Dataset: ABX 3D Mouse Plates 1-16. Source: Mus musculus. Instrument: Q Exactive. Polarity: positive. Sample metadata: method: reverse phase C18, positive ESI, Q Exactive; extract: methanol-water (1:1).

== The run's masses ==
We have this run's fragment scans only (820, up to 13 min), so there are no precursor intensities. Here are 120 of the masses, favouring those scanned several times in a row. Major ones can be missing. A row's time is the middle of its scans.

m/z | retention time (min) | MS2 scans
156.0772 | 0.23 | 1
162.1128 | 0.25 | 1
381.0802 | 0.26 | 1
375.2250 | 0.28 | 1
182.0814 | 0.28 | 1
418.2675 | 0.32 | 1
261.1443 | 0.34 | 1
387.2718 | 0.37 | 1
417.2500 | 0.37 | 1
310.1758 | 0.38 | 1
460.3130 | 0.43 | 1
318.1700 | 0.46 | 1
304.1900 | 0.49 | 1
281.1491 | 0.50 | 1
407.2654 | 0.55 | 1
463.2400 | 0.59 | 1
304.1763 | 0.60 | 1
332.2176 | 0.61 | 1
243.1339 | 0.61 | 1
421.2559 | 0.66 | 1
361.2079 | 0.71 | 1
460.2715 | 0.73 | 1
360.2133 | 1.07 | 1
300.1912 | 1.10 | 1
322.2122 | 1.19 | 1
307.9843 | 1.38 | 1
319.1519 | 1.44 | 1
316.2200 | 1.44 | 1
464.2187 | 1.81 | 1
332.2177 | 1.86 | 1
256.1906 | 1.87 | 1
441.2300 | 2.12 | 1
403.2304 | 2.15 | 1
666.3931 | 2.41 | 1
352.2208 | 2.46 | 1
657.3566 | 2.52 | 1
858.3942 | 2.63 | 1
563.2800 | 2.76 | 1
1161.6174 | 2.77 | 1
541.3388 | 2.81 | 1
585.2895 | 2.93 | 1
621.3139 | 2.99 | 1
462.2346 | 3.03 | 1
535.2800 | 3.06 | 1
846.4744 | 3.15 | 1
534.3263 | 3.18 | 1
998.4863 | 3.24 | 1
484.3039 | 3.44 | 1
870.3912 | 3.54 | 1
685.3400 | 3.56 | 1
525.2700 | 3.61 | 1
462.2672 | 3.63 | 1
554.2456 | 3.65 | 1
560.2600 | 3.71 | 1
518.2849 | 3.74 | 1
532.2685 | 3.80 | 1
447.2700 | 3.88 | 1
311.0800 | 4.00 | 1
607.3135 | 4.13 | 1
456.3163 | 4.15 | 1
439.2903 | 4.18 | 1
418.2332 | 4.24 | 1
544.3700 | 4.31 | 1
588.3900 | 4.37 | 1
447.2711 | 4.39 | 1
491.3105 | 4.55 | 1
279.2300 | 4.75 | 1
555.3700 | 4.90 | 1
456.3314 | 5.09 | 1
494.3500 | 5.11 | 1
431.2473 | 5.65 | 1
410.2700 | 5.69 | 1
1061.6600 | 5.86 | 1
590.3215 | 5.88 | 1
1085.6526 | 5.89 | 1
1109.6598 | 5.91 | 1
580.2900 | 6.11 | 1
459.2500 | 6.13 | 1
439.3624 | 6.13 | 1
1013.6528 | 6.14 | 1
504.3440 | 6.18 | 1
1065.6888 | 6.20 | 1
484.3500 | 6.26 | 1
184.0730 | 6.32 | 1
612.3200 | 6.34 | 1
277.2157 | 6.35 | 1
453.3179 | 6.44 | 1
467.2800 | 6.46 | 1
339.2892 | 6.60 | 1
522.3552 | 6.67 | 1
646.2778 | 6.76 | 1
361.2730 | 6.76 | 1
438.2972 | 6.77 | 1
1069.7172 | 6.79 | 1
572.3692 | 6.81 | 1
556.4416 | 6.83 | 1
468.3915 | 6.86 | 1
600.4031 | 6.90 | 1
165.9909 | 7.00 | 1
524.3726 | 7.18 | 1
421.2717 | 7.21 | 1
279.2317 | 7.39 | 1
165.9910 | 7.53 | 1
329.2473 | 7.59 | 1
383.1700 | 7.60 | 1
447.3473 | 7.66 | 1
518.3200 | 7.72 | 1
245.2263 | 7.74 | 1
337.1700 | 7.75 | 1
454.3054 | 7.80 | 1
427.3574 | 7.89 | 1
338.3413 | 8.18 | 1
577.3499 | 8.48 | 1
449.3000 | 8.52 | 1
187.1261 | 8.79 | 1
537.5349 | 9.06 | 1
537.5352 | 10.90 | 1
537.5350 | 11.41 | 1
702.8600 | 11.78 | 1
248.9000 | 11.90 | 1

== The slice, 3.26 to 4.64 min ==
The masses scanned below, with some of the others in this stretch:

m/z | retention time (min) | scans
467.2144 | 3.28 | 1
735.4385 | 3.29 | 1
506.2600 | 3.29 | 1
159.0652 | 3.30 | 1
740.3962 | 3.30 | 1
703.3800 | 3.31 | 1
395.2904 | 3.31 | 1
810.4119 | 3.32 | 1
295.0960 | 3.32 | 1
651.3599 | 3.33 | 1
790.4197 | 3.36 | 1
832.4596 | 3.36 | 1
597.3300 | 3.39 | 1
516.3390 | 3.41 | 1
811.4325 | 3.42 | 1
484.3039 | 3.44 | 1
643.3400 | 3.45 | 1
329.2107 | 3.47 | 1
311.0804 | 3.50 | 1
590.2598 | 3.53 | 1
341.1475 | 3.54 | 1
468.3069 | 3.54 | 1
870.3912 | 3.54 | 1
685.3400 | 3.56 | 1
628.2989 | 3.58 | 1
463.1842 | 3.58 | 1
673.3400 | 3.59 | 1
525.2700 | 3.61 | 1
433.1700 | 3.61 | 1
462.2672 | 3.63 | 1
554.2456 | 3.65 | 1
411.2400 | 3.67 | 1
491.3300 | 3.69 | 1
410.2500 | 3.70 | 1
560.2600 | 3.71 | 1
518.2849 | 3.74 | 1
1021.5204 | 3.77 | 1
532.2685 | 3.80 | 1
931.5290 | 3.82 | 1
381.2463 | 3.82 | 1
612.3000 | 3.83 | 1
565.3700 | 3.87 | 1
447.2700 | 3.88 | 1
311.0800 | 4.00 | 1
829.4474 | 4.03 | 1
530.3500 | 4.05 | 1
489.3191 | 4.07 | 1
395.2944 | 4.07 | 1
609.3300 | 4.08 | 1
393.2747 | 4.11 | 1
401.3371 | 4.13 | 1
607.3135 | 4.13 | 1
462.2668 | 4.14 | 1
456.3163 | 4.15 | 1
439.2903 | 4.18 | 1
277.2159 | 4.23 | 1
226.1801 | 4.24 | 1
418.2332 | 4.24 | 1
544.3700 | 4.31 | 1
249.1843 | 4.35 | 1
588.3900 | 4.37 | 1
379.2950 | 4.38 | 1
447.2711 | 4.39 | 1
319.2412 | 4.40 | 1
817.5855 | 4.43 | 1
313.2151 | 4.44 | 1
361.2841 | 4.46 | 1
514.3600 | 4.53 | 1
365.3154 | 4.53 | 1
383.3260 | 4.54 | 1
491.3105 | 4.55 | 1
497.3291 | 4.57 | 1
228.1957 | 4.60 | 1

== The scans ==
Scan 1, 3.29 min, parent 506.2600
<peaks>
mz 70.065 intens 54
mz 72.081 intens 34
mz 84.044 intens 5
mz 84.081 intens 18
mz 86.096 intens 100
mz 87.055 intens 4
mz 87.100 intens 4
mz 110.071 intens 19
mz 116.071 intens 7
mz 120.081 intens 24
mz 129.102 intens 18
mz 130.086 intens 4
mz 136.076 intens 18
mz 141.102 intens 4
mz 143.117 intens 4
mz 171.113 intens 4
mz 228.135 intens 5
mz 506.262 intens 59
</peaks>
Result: Ion formula probably C20H44NO11S+. This ion alone may not settle the call.
Annotated peaks: 70.065 = C4H8N+; 72.081 = C4H10N+; 84.044 = C4H6NO+; 84.081 = C5H10N+; 86.096 = C5H12N+; 116.071 = C5H10NO2+; 120.081 = C8H10N+; 136.076 = C8H10NO+; 506.262 = C20H44NO11S+ (precursor)

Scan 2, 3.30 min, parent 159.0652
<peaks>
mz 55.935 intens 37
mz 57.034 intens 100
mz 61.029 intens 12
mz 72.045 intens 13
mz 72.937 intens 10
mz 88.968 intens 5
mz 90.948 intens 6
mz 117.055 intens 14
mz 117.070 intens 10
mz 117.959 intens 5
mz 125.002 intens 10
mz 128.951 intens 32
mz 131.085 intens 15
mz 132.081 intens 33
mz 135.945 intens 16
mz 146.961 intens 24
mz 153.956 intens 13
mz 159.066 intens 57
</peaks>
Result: Ion formula probably C7H11O4+.

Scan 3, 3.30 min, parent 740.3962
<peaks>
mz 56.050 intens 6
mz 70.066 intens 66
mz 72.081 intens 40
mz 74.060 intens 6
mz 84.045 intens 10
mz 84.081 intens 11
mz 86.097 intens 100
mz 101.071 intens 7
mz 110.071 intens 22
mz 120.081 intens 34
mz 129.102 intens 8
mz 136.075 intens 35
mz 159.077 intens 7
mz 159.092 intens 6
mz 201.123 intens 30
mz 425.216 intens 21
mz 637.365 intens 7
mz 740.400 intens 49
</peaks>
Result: Ion formula probably C35H55N7NaO9+. This ion alone may not settle the call.
Annotated peaks: 56.050 = C3H6N+; 70.066 = C4H8N+; 72.081 = C4H10N+; 74.060 = C3H8NO+; 84.045 = C4H6NO+; 84.081 = C5H10N+; 86.097 = C5H12N+; 101.071 = C4H9N2O+; 110.071 = C5H8N3+; 120.081 = C8H10N+; 129.102 = C6H13N2O+; 136.075 = C8H10NO+; 159.077 = C6H11N2O3+; 159.092 = C10H11N2+; 201.123 = C9H17N2O3+; 740.400 = C35H55N7NaO9+ (precursor)

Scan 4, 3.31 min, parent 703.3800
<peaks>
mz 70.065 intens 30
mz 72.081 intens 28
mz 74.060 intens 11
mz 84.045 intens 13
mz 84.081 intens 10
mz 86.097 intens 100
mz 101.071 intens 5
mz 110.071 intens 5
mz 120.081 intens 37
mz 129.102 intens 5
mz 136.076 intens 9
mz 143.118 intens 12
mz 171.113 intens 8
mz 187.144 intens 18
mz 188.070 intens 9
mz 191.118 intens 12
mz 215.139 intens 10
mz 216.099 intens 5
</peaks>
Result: By mass alone: 171.113 C8H15N2O2+, 143.118 C7H15N2O+, 136.076 C8H10NO+, 120.081 C8H10N+, 110.071 C5H8N3+, 86.097 C5H12N+, 84.081 C5H10N+, 84.045 C4H6NO+, 74.060 C3H8NO+, 72.081 C4H10N+, 70.065 C4H8N+. Commonly read as 120.081 (phenylalanine immonium), 86.097 (leucine or isoleucine immonium), 70.065 (proline immonium), though other structures fit. Ranked ion formulas (unconfirmed): C37H55N2O11+ 0.13.

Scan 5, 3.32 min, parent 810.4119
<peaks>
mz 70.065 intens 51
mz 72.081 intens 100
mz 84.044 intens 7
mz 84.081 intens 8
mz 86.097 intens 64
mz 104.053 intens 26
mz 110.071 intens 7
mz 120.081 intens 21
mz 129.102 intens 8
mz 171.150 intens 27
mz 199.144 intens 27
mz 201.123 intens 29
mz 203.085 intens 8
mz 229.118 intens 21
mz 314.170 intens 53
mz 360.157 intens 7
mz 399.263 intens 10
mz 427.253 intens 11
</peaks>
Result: Likely formula C37H57N9O10 ([M+Na]+, ion C37H57N9NaO10+). This ion alone may not settle the call.
Annotated peaks: 70.065 = C4H8N+; 72.081 = C4H10N+; 84.044 = C4H6NO+; 84.081 = C5H10N+; 86.097 = C5H12N+; 110.071 = C5H8N3+; 120.081 = C8H10N+; 129.102 = C6H13N2O+; 171.150 = C9H19N2O+; 199.144 = C10H19N2O2+; 201.123 = C9H17N2O3+; 203.085 = C16H11+

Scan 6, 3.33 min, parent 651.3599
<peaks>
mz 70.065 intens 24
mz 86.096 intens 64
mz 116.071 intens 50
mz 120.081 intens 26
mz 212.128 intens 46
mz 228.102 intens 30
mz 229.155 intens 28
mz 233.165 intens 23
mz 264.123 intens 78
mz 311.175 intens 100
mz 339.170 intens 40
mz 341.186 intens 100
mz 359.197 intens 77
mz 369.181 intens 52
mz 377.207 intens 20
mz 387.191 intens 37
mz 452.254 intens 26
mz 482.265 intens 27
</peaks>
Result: Ion formula probably C32H51N4O10+.
Annotated peaks: 70.065 = C4H8N+; 86.096 = C5H12N+; 116.071 = C5H10NO2+; 120.081 = C8H10N+; 212.128 = C11H18NO3+; 228.102 = C14H14NO2+; 229.155 = C11H21N2O3+; 233.165 = C14H21N2O+; 264.123 = C14H18NO4+; 311.175 = C19H23N2O2+; 339.170 = C20H23N2O3+; 341.186 = C20H25N2O3+; 359.197 = C20H27N2O4+; 369.181 = C21H25N2O4+; 377.207 = C20H29N2O5+; 387.191 = C21H27N2O5+; 452.254 = C28H36O5+•; 482.265 = C29H38O6+•

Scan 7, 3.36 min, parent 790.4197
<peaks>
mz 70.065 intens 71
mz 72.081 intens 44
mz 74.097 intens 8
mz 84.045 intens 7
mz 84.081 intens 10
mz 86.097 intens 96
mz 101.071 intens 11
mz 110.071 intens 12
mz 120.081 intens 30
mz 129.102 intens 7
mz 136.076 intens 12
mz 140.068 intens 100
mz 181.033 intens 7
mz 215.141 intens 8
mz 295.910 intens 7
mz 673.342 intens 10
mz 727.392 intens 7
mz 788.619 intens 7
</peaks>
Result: By mass alone: 136.076 C8H10NO+, 129.102 C6H13N2O+, 120.081 C8H10N+, 110.071 C5H8N3+, 101.071 C4H9N2O+, 86.097 C5H12N+, 84.081 C5H10N+, 84.045 C4H6NO+, 74.097 C4H12N+, 72.081 C4H10N+, 70.065 C4H8N+. Commonly read as 120.081 (phenylalanine immonium), 86.097 (leucine or isoleucine immonium), 70.065 (proline immonium), though other structures fit.

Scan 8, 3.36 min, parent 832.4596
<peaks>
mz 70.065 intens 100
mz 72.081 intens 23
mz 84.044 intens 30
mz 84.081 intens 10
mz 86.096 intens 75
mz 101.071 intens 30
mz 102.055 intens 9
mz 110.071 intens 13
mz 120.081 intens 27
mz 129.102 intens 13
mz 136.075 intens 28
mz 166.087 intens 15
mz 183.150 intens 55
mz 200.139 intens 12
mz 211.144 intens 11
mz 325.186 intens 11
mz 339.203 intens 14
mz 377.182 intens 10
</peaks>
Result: Likely formula C39H61N9O11 ([M+H]+, ion C39H62N9O11+). This scan alone may not settle the call.
Annotated peaks: 70.065 = C4H8N+; 72.081 = C4H10N+; 84.044 = C4H6NO+; 84.081 = C5H10N+; 86.096 = C5H12N+; 101.071 = C4H9N2O+; 102.055 = C4H8NO2+; 110.071 = C5H8N3+; 120.081 = C8H10N+; 129.102 = C6H13N2O+; 136.075 = C8H10NO+; 166.087 = C9H12NO2+; 183.150 = C10H19N2O+; 200.139 = C9H18N3O2+; 211.144 = C11H19N2O2+

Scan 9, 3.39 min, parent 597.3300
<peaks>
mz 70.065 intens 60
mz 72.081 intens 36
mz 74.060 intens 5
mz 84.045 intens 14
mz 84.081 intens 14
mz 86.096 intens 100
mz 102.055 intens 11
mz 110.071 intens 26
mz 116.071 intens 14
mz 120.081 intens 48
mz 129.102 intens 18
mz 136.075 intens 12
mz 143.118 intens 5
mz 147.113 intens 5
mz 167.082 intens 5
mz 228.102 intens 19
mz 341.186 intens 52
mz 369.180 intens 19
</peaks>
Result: By mass alone: 143.118 C7H15N2O+, 129.102 C6H13N2O+, 120.081 C8H10N+, 116.071 C5H10NO2+, 110.071 C5H8N3+, 102.055 C4H8NO2+, 86.096 C5H12N+, 84.081 C5H10N+, 84.045 C4H6NO+, 74.060 C3H8NO+, 72.081 C4H10N+, 70.065 C4H8N+. Commonly read as 120.081 (phenylalanine immonium), 110.071 (histidine immonium), 86.096 (leucine or isoleucine immonium), though other structures fit.

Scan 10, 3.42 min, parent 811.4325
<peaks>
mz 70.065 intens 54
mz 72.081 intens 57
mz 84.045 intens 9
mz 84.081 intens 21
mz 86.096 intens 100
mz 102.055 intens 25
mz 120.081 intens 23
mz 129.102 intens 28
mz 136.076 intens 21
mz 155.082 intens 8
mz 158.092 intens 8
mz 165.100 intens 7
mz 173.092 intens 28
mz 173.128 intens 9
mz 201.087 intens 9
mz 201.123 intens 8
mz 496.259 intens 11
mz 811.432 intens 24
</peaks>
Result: Likely formula C38H60N8O10 ([M+Na]+, ion C38H60N8NaO10+). This ion alone may not settle the call.
Annotated peaks: 70.065 = C4H8N+; 72.081 = C4H10N+; 84.045 = C4H6NO+; 84.081 = C5H10N+; 86.096 = C5H12N+; 102.055 = C4H8NO2+; 120.081 = C8H10N+; 129.102 = C6H13N2O+; 136.076 = C8H10NO+; 158.092 = C6H12N3O2+; 165.100 = C7H14N2NaO+; 173.092 = C7H13N2O3+; 173.128 = C8H17N2O2+; 201.123 = C9H17N2O3+; 811.432 = C38H60N8NaO10+ (precursor)

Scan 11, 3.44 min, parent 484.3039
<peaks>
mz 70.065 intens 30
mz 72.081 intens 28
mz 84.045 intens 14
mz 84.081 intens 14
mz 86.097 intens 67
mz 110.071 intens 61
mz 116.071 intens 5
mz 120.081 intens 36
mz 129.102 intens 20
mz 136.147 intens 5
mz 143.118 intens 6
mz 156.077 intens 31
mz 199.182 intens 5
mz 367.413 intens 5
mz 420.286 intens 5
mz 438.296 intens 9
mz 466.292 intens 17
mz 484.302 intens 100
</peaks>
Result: Precursor loses H2O to 466.292. By mass alone: 143.118 C7H15N2O+, 129.102 C6H13N2O+, 120.081 C8H10N+, 116.071 C5H10NO2+, 110.071 C5H8N3+, 86.097 C5H12N+, 84.081 C5H10N+, 84.045 C4H6NO+, 72.081 C4H10N+, 70.065 C4H8N+. Commonly read as 120.081 (phenylalanine immonium), 110.071 (histidine immonium), 86.097 (leucine or isoleucine immonium), though other structures fit. Ranked ion formulas (unconfirmed): C25H38N7O3+ 0.09.

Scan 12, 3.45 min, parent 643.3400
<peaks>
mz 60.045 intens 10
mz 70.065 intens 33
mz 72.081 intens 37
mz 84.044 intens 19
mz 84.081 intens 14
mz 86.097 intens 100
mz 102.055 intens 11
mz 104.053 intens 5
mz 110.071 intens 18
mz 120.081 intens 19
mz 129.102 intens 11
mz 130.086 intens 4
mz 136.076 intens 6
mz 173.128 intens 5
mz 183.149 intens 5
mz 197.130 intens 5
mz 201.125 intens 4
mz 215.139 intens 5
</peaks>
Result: By mass alone: 129.102 C6H13N2O+, 120.081 C8H10N+, 110.071 C5H8N3+, 102.055 C4H8NO2+, 86.097 C5H12N+, 84.081 C5H10N+, 84.044 C4H6NO+, 72.081 C4H10N+, 70.065 C4H8N+, 60.045 C2H6NO+. Commonly read as 120.081 (phenylalanine immonium), 110.071 (histidine immonium), 84.044 (glutamate or glutamine fragment), though other structures fit. Ranked ion formulas (unconfirmed): C29H52N2NaO12+ 0.14.

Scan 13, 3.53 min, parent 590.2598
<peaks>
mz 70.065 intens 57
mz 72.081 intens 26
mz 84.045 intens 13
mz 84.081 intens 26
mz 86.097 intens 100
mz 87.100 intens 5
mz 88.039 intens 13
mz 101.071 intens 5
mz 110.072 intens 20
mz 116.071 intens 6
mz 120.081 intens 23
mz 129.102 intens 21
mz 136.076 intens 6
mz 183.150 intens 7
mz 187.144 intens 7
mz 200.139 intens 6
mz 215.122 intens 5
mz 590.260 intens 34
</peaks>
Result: By mass alone: 136.076 C8H10NO+, 129.102 C6H13N2O+, 120.081 C8H10N+, 116.071 C5H10NO2+, 101.071 C4H9N2O+, 88.039 C3H6NO2+, 86.097 C5H12N+, 84.081 C5H10N+, 84.045 C4H6NO+, 72.081 C4H10N+, 70.065 C4H8N+. Commonly read as 120.081 (phenylalanine immonium), 86.097 (leucine or isoleucine immonium), 84.081 (lysine or pipecolate immonium), though other structures fit.

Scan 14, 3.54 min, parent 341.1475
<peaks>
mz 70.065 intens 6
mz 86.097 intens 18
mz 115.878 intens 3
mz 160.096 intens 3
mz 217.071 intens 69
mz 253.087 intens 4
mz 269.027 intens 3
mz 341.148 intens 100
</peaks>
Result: Ion formula probably C17H22N2NaO4+. This scan alone may not settle the call.
Annotated peaks: 70.065 = C4H8N+; 86.097 = C5H12N+; 217.071 = C10H12NNaO3+•; 253.087 = C16H13O3+; 341.148 = C17H22N2NaO4+ (precursor)

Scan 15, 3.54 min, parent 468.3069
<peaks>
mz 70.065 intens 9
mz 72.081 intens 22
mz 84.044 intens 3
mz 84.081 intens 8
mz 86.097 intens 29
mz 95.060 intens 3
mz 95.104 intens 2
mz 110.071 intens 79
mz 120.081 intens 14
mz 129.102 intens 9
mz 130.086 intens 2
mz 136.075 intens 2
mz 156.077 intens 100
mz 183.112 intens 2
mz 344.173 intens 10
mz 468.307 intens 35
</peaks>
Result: Ion formula probably C24H42N3O6+. This scan alone may not settle the call.
Annotated peaks: 70.065 = C4H8N+; 72.081 = C4H10N+; 84.081 = C5H10N+; 86.097 = C5H12N+; 110.071 = C5H8N3+; 120.081 = C8H10N+; 129.102 = C6H13N2O+; 156.077 = C6H10N3O2+; 468.307 = C24H42N3O6+ (precursor)

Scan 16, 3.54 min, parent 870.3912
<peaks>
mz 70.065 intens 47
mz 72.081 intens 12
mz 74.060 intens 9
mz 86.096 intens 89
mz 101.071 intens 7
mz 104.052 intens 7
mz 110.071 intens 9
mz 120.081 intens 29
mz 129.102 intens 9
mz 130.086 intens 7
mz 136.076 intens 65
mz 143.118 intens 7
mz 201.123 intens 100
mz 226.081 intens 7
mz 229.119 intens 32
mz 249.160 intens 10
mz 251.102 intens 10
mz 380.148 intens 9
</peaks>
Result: Ion formula probably C38H60N7O14S+.
Annotated peaks: 70.065 = C4H8N+; 72.081 = C4H10N+; 74.060 = C3H8NO+; 86.096 = C5H12N+; 101.071 = C4H9N2O+; 104.052 = C4H10NS+; 110.071 = C5H8N3+; 120.081 = C8H10N+; 129.102 = C6H13N2O+; 130.086 = C6H12NO2+; 136.076 = C8H10NO+; 143.118 = C7H15N2O+; 201.123 = C9H17N2O3+; 249.160 = C14H21N2O2+; 251.102 = C12H15N2O4+

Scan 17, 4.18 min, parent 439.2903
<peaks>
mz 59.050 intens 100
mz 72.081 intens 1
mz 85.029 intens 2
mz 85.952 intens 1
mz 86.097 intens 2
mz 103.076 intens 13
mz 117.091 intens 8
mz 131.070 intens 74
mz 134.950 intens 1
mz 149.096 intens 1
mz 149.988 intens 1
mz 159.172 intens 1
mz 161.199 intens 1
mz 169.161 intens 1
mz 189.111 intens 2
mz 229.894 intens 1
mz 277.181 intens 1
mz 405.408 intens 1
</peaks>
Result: Likely formula C21H42O9 ([M+H]+, ion C21H43O9+).
Chance of each structure for C21H42O9 [M+H]+: CC(O)COC(C)COC(C)COC(C)COC(C)COC(C)COC(C)C(=O)O (in silico), p=17%; CC(O)COC(C)COC(C)COC(C)COC(C)COC(C)COCCC(=O)O, p=8%; other, p=75%
Annotated peaks: 59.050 = C3H7O+; 103.076 = C5H11O2+; 117.091 = C6H13O2+; 131.070 = C6H11O3+

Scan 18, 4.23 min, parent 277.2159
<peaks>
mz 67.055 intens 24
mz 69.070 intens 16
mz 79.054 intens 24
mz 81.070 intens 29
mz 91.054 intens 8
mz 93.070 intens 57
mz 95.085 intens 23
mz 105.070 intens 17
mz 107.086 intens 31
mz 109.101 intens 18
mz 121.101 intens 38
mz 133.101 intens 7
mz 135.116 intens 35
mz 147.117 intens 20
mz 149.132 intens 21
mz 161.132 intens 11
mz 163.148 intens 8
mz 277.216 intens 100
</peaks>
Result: The ion is C18H29O2+.
Annotated peaks: 67.055 = C5H7+; 69.070 = C5H9+; 79.054 = C6H7+ (loss of C12H22O2); 81.070 = C6H9+ (loss of C12H20O2); 91.054 = C7H7+ (loss of C11H22O2); 93.070 = C7H9+ (loss of C11H20O2); 95.085 = C7H11+ (loss of C11H18O2); 105.070 = C8H9+ (loss of C10H20O2); 107.086 = C8H11+ (loss of C10H18O2); 109.101 = C8H13+ (loss of C10H16O2); 121.101 = C9H13+ (loss of C9H16O2); 133.101 = C10H13+ (loss of C8H16O2); 135.116 = C10H15+ (loss of C8H14O2); 147.117 = C11H15+ (loss of C7H14O2); 149.132 = C11H17+ (loss of C7H12O2); 161.132 = C12H17+ (loss of C6H12O2); 163.148 = C12H19+ (loss of C6H10O2); 277.216 = C18H29O2+ (precursor)

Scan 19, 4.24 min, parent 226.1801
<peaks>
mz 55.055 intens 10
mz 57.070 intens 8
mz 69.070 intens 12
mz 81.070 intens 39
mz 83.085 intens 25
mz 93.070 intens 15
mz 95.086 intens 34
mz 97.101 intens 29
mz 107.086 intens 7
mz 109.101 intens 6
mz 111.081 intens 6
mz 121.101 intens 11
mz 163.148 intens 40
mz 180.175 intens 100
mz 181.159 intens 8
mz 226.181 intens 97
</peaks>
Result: The ion is C13H24NO2+.
Annotated peaks: 55.055 = C4H7+ (loss of C9H17NO2); 57.070 = C4H9+ (loss of C9H15NO2); 69.070 = C5H9+ (loss of C8H15NO2); 81.070 = C6H9+ (loss of C7H15NO2); 83.085 = C6H11+ (loss of C7H13NO2); 93.070 = C7H9+ (loss of C6H15NO2); 95.086 = C7H11+ (loss of C6H13NO2); 97.101 = C7H13+ (loss of C6H11NO2); 107.086 = C8H11+ (loss of C5H13NO2); 109.101 = C8H13+ (loss of C5H11NO2); 111.081 = C7H11O+ (loss of C6H13NO); 121.101 = C9H13+ (loss of C4H11NO2); 163.148 = C12H19+ (loss of CH5NO2); 180.175 = C12H22N+ (loss of CH2O2); 181.159 = C12H21O+ (loss of CH3NO); 226.181 = C13H24NO2+ (precursor)

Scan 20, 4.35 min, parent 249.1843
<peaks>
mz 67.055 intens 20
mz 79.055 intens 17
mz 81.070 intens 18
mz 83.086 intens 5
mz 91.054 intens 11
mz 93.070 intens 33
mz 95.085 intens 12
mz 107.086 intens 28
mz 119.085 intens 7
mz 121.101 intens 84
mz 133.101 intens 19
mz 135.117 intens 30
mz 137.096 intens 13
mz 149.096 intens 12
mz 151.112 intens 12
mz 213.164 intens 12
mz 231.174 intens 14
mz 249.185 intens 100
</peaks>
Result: The ion is C16H25O2+.
Annotated peaks: 67.055 = C5H7+ (loss of C11H18O2); 79.055 = C6H7+ (loss of C10H18O2); 81.070 = C6H9+ (loss of C10H16O2); 83.086 = C6H11+ (loss of C10H14O2); 91.054 = C7H7+ (loss of C9H18O2); 93.070 = C7H9+ (loss of C9H16O2); 95.085 = C7H11+ (loss of C9H14O2); 107.086 = C8H11+ (loss of C8H14O2); 119.085 = C9H11+ (loss of C7H14O2); 121.101 = C9H13+ (loss of C7H12O2); 133.101 = C10H13+ (loss of C6H12O2); 135.117 = C10H15+ (loss of C6H10O2); 137.096 = C9H13O+ (loss of C7H12O); 149.096 = C10H13O+ (loss of C6H12O); 151.112 = C10H15O+ (loss of C6H10O); 213.164 = C16H21+ (loss of 2 H2O); 231.174 = C16H23O+ (loss of H2O); 249.185 = C16H25O2+ (precursor)

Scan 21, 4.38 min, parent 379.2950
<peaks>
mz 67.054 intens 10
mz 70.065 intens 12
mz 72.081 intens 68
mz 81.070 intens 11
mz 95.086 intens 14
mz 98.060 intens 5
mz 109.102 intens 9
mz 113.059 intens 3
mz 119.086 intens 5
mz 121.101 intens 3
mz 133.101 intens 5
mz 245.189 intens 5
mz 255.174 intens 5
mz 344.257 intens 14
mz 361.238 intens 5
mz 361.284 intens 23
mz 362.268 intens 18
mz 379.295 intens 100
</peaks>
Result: Likely formula C22H38N2O3 ([M+H]+, ion C22H39N2O3+).
Annotated peaks: 67.054 = C5H7+; 70.065 = C4H8N+; 72.081 = C4H10N+; 81.070 = C6H9+; 95.086 = C7H11+; 98.060 = C5H8NO+; 109.102 = C8H13+; 113.059 = C6H9O2+; 119.086 = C9H11+; 121.101 = C9H13+; 133.101 = C10H13+; 245.189 = C17H25O+ (loss of C5H14N2O2); 344.257 = C22H34NO2+ (loss of H2O + NH3); 361.284 = C22H37N2O2+ (loss of H2O); 362.268 = C22H36NO3+ (loss of NH3); 379.295 = C22H39N2O3+ (precursor)

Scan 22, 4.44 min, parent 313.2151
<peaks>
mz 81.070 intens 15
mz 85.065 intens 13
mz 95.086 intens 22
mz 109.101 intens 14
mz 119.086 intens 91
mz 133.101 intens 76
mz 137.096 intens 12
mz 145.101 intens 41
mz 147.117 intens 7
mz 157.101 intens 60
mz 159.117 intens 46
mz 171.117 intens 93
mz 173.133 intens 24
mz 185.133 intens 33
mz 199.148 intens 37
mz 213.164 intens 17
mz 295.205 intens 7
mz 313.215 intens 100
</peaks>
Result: Ion formula probably C21H29O2+.
Annotated peaks: 81.070 = C6H9+; 85.065 = C5H9O+; 95.086 = C7H11+; 109.101 = C8H13+; 119.086 = C9H11+ (loss of C12H18O2); 133.101 = C10H13+ (loss of C11H16O2); 137.096 = C9H13O+ (loss of C12H16O); 145.101 = C11H13+ (loss of C10H16O2); 147.117 = C11H15+ (loss of C10H14O2); 157.101 = C12H13+ (loss of C9H16O2); 159.117 = C12H15+ (loss of C9H14O2); 171.117 = C13H15+ (loss of C8H14O2); 173.133 = C13H17+ (loss of C8H12O2); 185.133 = C14H17+ (loss of C7H12O2); 199.148 = C15H19+ (loss of C6H10O2); 213.164 = C16H21+ (loss of C5H8O2); 295.205 = C21H27O+ (loss of H2O); 313.215 = C21H29O2+ (precursor)

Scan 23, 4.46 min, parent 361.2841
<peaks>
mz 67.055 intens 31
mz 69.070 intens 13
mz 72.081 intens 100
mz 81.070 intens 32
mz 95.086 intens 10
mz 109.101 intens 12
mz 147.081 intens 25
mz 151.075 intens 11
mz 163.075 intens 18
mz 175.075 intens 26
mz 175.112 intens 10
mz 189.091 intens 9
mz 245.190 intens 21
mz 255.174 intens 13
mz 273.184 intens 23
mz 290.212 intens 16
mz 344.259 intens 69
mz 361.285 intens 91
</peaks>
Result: Elutes with scan 21, and together they fit one molecule, C22H38N2O3, as [M+H]+ there and [M+H-H2O]+ here. So this ion is probably C22H37N2O2+.
Annotated peaks: 67.055 = C5H7+; 69.070 = C5H9+; 72.081 = C4H10N+; 81.070 = C6H9+; 95.086 = C7H11+; 109.101 = C8H13+; 147.081 = C10H11O+; 151.075 = C9H11O2+; 163.075 = C10H11O2+ (loss of C12H26N2); 175.075 = C11H11O2+ (loss of C11H26N2); 175.112 = C12H15O+ (loss of C10H22N2O); 189.091 = C12H13O2+ (loss of C10H24N2); 245.190 = C17H25O+ (loss of C5H12N2O); 290.212 = C18H28NO2+ (loss of C4H9N); 344.259 = C22H34NO2+ (loss of NH3); 361.285 = C22H37N2O2+ (precursor)

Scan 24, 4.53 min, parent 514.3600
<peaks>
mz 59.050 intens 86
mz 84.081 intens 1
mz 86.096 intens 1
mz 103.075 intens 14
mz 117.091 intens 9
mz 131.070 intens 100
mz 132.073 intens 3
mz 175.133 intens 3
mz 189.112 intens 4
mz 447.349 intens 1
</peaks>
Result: Likely formula C24H48O10 ([M+NH4]+, ion C24H52NO10+).
Chance of each structure for C24H48O10 [M+NH4]+: CC(O)COC(C)COC(C)COC(C)COC(C)COC(C)COC(C)COC(C)C(=O)O (in silico), p=16%; CC(O)COC(C)COC(C)COC(C)C(=O)OC(C)COC(C)COC(C)COC(C)CO, p=8%; CC(O)COC(C)COC(C)COC(C)COC(C)COC(C)COC(C)COCCC(=O)O, p=4%; other, p=72%
Annotated peaks: 59.050 = C3H7O+; 103.075 = C5H11O2+; 117.091 = C6H13O2+; 131.070 = C6H11O3+

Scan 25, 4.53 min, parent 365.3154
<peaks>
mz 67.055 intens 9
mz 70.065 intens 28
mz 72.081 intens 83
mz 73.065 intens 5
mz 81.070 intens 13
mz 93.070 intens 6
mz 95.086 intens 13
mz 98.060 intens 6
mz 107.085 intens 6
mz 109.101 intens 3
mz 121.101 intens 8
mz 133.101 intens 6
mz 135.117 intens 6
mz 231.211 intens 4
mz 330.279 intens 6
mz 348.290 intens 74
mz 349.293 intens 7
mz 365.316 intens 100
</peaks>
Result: The ion is C22H41N2O2+.
Annotated peaks: 67.055 = C5H7+; 70.065 = C4H8N+; 72.081 = C4H10N+; 73.065 = C4H9O+; 81.070 = C6H9+; 93.070 = C7H9+; 95.086 = C7H11+; 98.060 = C5H8NO+; 107.085 = C8H11+; 121.101 = C9H13+; 133.101 = C10H13+; 135.117 = C10H15+; 231.211 = C17H27+ (loss of C5H14N2O2); 330.279 = C22H36NO+ (loss of H2O + NH3); 348.290 = C22H38NO2+ (loss of NH3); 365.316 = C22H41N2O2+ (precursor)

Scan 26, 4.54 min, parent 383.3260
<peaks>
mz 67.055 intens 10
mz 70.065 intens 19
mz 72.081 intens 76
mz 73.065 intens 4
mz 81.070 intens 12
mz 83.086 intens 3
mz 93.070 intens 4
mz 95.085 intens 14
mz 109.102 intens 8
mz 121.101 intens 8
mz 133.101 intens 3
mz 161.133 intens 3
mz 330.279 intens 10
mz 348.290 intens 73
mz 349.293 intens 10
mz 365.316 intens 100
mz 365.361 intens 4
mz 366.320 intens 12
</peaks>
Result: Likely formula C22H42N2O3 ([M+H]+, ion C22H43N2O3+).
Annotated peaks: 67.055 = C5H7+; 70.065 = C4H8N+; 72.081 = C4H10N+; 73.065 = C4H9O+; 81.070 = C6H9+; 95.085 = C7H11+; 109.102 = C8H13+; 121.101 = C9H13+; 330.279 = C22H36NO+ (loss of 2 H2O + NH3); 348.290 = C22H38NO2+ (loss of H2O + NH3); 365.316 = C22H41N2O2+ (loss of H2O)

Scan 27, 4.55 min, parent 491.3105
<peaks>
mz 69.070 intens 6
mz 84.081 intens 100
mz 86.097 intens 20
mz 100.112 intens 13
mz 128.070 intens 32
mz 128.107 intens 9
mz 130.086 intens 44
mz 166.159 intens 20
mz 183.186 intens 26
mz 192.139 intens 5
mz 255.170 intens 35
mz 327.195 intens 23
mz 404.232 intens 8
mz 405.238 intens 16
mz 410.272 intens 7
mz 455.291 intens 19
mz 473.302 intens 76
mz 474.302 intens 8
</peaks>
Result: Ion formula probably C27H43N2O6+.
Annotated peaks: 69.070 = C5H9+; 84.081 = C5H10N+; 86.097 = C5H12N+; 100.112 = C6H14N+; 128.070 = C6H10NO2+; 128.107 = C7H14NO+; 130.086 = C6H12NO2+; 166.159 = C11H20N+; 183.186 = C11H23N2+; 192.139 = C12H18NO+; 255.170 = C13H23N2O3+; 327.195 = C21H27O3+ (loss of C6H16N2O3); 405.238 = C22H33N2O5+ (loss of C5H10O); 455.291 = C27H39N2O4+ (loss of 2 H2O); 473.302 = C27H41N2O5+ (loss of H2O)

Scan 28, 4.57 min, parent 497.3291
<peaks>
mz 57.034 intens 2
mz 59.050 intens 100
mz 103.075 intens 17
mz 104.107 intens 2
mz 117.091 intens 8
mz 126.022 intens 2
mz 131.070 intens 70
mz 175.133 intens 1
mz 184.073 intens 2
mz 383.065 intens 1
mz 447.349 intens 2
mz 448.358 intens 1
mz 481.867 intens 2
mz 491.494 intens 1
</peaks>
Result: The ion is C24H49O10+.
Annotated peaks: 59.050 = C3H7O+; 103.075 = C5H11O2+; 117.091 = C6H13O2+; 131.070 = C6H11O3+

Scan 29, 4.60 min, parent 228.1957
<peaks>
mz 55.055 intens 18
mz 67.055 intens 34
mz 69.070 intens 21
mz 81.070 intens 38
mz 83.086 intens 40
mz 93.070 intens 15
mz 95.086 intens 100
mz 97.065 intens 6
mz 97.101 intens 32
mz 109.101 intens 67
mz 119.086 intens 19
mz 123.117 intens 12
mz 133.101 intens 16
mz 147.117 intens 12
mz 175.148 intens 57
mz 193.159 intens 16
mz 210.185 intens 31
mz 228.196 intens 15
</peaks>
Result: The ion is C13H26NO2+.
Annotated peaks: 55.055 = C4H7+ (loss of C9H19NO2); 67.055 = C5H7+ (loss of C8H19NO2); 69.070 = C5H9+ (loss of C8H17NO2); 81.070 = C6H9+ (loss of C7H17NO2); 83.086 = C6H11+ (loss of C7H15NO2); 93.070 = C7H9+; 95.086 = C7H11+ (loss of C6H15NO2); 97.065 = C6H9O+ (loss of C7H17NO); 97.101 = C7H13+ (loss of C6H13NO2); 109.101 = C8H13+ (loss of C5H13NO2); 119.086 = C9H11+; 123.117 = C9H15+ (loss of C4H11NO2); 133.101 = C10H13+; 147.117 = C11H15+; 175.148 = C13H19+ (loss of 2 H2O + NH3); 193.159 = C13H21O+ (loss of H2O + NH3); 210.185 = C13H24NO+ (loss of H2O); 228.196 = C13H26NO2+ (precursor)

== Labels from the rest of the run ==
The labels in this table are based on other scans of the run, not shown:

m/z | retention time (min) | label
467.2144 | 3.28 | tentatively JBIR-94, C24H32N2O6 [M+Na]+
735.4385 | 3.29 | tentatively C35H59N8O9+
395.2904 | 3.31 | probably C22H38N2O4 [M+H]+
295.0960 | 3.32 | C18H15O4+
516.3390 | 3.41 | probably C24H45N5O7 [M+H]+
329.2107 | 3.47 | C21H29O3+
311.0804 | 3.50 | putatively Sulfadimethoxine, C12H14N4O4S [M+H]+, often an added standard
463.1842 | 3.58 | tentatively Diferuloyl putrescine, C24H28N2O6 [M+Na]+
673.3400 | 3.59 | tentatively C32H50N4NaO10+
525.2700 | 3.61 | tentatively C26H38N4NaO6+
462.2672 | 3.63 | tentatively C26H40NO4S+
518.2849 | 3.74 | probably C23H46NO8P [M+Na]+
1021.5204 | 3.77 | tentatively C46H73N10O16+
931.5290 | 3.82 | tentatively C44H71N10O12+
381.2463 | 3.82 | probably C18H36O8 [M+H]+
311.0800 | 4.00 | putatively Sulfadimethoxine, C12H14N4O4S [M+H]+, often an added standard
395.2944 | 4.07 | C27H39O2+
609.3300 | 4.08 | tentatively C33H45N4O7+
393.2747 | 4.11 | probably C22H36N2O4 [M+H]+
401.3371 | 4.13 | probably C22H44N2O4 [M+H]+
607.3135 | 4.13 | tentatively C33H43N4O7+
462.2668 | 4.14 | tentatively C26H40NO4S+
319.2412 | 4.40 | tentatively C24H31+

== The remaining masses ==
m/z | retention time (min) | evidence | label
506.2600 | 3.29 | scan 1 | tentatively C20H44NO11S+
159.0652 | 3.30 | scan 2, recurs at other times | tentatively C7H11O4+ (perhaps background, or a peak's tail)
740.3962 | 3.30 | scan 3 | tentatively C35H55N7NaO9+
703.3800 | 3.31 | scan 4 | not assigned
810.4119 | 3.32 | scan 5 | probably C37H57N9O10 [M+Na]+
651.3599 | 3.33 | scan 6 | tentatively C32H51N4O10+
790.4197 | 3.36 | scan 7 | not assigned
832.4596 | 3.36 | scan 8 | probably C39H61N9O11 [M+H]+
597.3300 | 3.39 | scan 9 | not assigned
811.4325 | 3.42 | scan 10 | probably C38H60N8O10 [M+Na]+
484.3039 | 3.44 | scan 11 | not assigned
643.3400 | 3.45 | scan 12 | not assigned
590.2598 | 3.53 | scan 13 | not assigned
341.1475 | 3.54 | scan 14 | tentatively C17H22N2NaO4+
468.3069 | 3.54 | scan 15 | tentatively C24H42N3O6+
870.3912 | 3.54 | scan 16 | tentatively C38H60N7O14S+
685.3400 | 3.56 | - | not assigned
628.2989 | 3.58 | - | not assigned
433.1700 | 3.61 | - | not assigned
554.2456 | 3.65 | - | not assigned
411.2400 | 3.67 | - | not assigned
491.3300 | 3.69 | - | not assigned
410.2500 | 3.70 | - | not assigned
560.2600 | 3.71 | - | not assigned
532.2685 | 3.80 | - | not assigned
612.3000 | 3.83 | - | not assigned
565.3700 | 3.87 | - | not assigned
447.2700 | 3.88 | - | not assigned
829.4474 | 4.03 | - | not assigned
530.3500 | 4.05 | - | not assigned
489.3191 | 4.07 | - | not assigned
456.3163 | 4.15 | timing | probably [M+NH4]+ of the molecule that gives 439.2903 (C21H42O9)
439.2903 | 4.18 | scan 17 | probably C21H42O9 [M+H]+
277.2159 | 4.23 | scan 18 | C18H29O2+
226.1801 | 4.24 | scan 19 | C13H24NO2+
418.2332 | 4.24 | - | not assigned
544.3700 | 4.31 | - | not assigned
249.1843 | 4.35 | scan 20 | C16H25O2+
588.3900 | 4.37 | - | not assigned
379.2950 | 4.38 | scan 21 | probably C22H38N2O3 [M+H]+
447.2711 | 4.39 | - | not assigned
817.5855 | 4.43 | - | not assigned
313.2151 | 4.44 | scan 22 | tentatively C21H29O2+
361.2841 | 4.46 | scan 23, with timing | probably [M+H-H2O]+ of the molecule that gives 379.2950 (C22H38N2O3)
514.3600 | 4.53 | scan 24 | probably C24H48O10 [M+NH4]+
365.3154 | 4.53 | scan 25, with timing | probably [M+H-H2O]+ of the molecule that gives 383.3260 (C22H42N2O3)
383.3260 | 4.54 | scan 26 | probably C22H42N2O3 [M+H]+
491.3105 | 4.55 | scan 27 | tentatively C27H43N2O6+
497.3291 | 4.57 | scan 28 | C24H49O10+
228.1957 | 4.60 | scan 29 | C13H26NO2+

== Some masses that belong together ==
- At 4.18 min, 2 masses probably come from one molecule, C21H42O9: 439.2903 [M+H]+ and 456.3163 [M+NH4]+.
- At 4.38 min, 2 masses probably come from one molecule, C22H38N2O3: 379.2950 [M+H]+ and 361.2841 [M+H-H2O]+.
- At 4.54 min, 2 masses probably come from one molecule, C22H42N2O3: 383.3260 [M+H]+ and 365.3154 [M+H-H2O]+.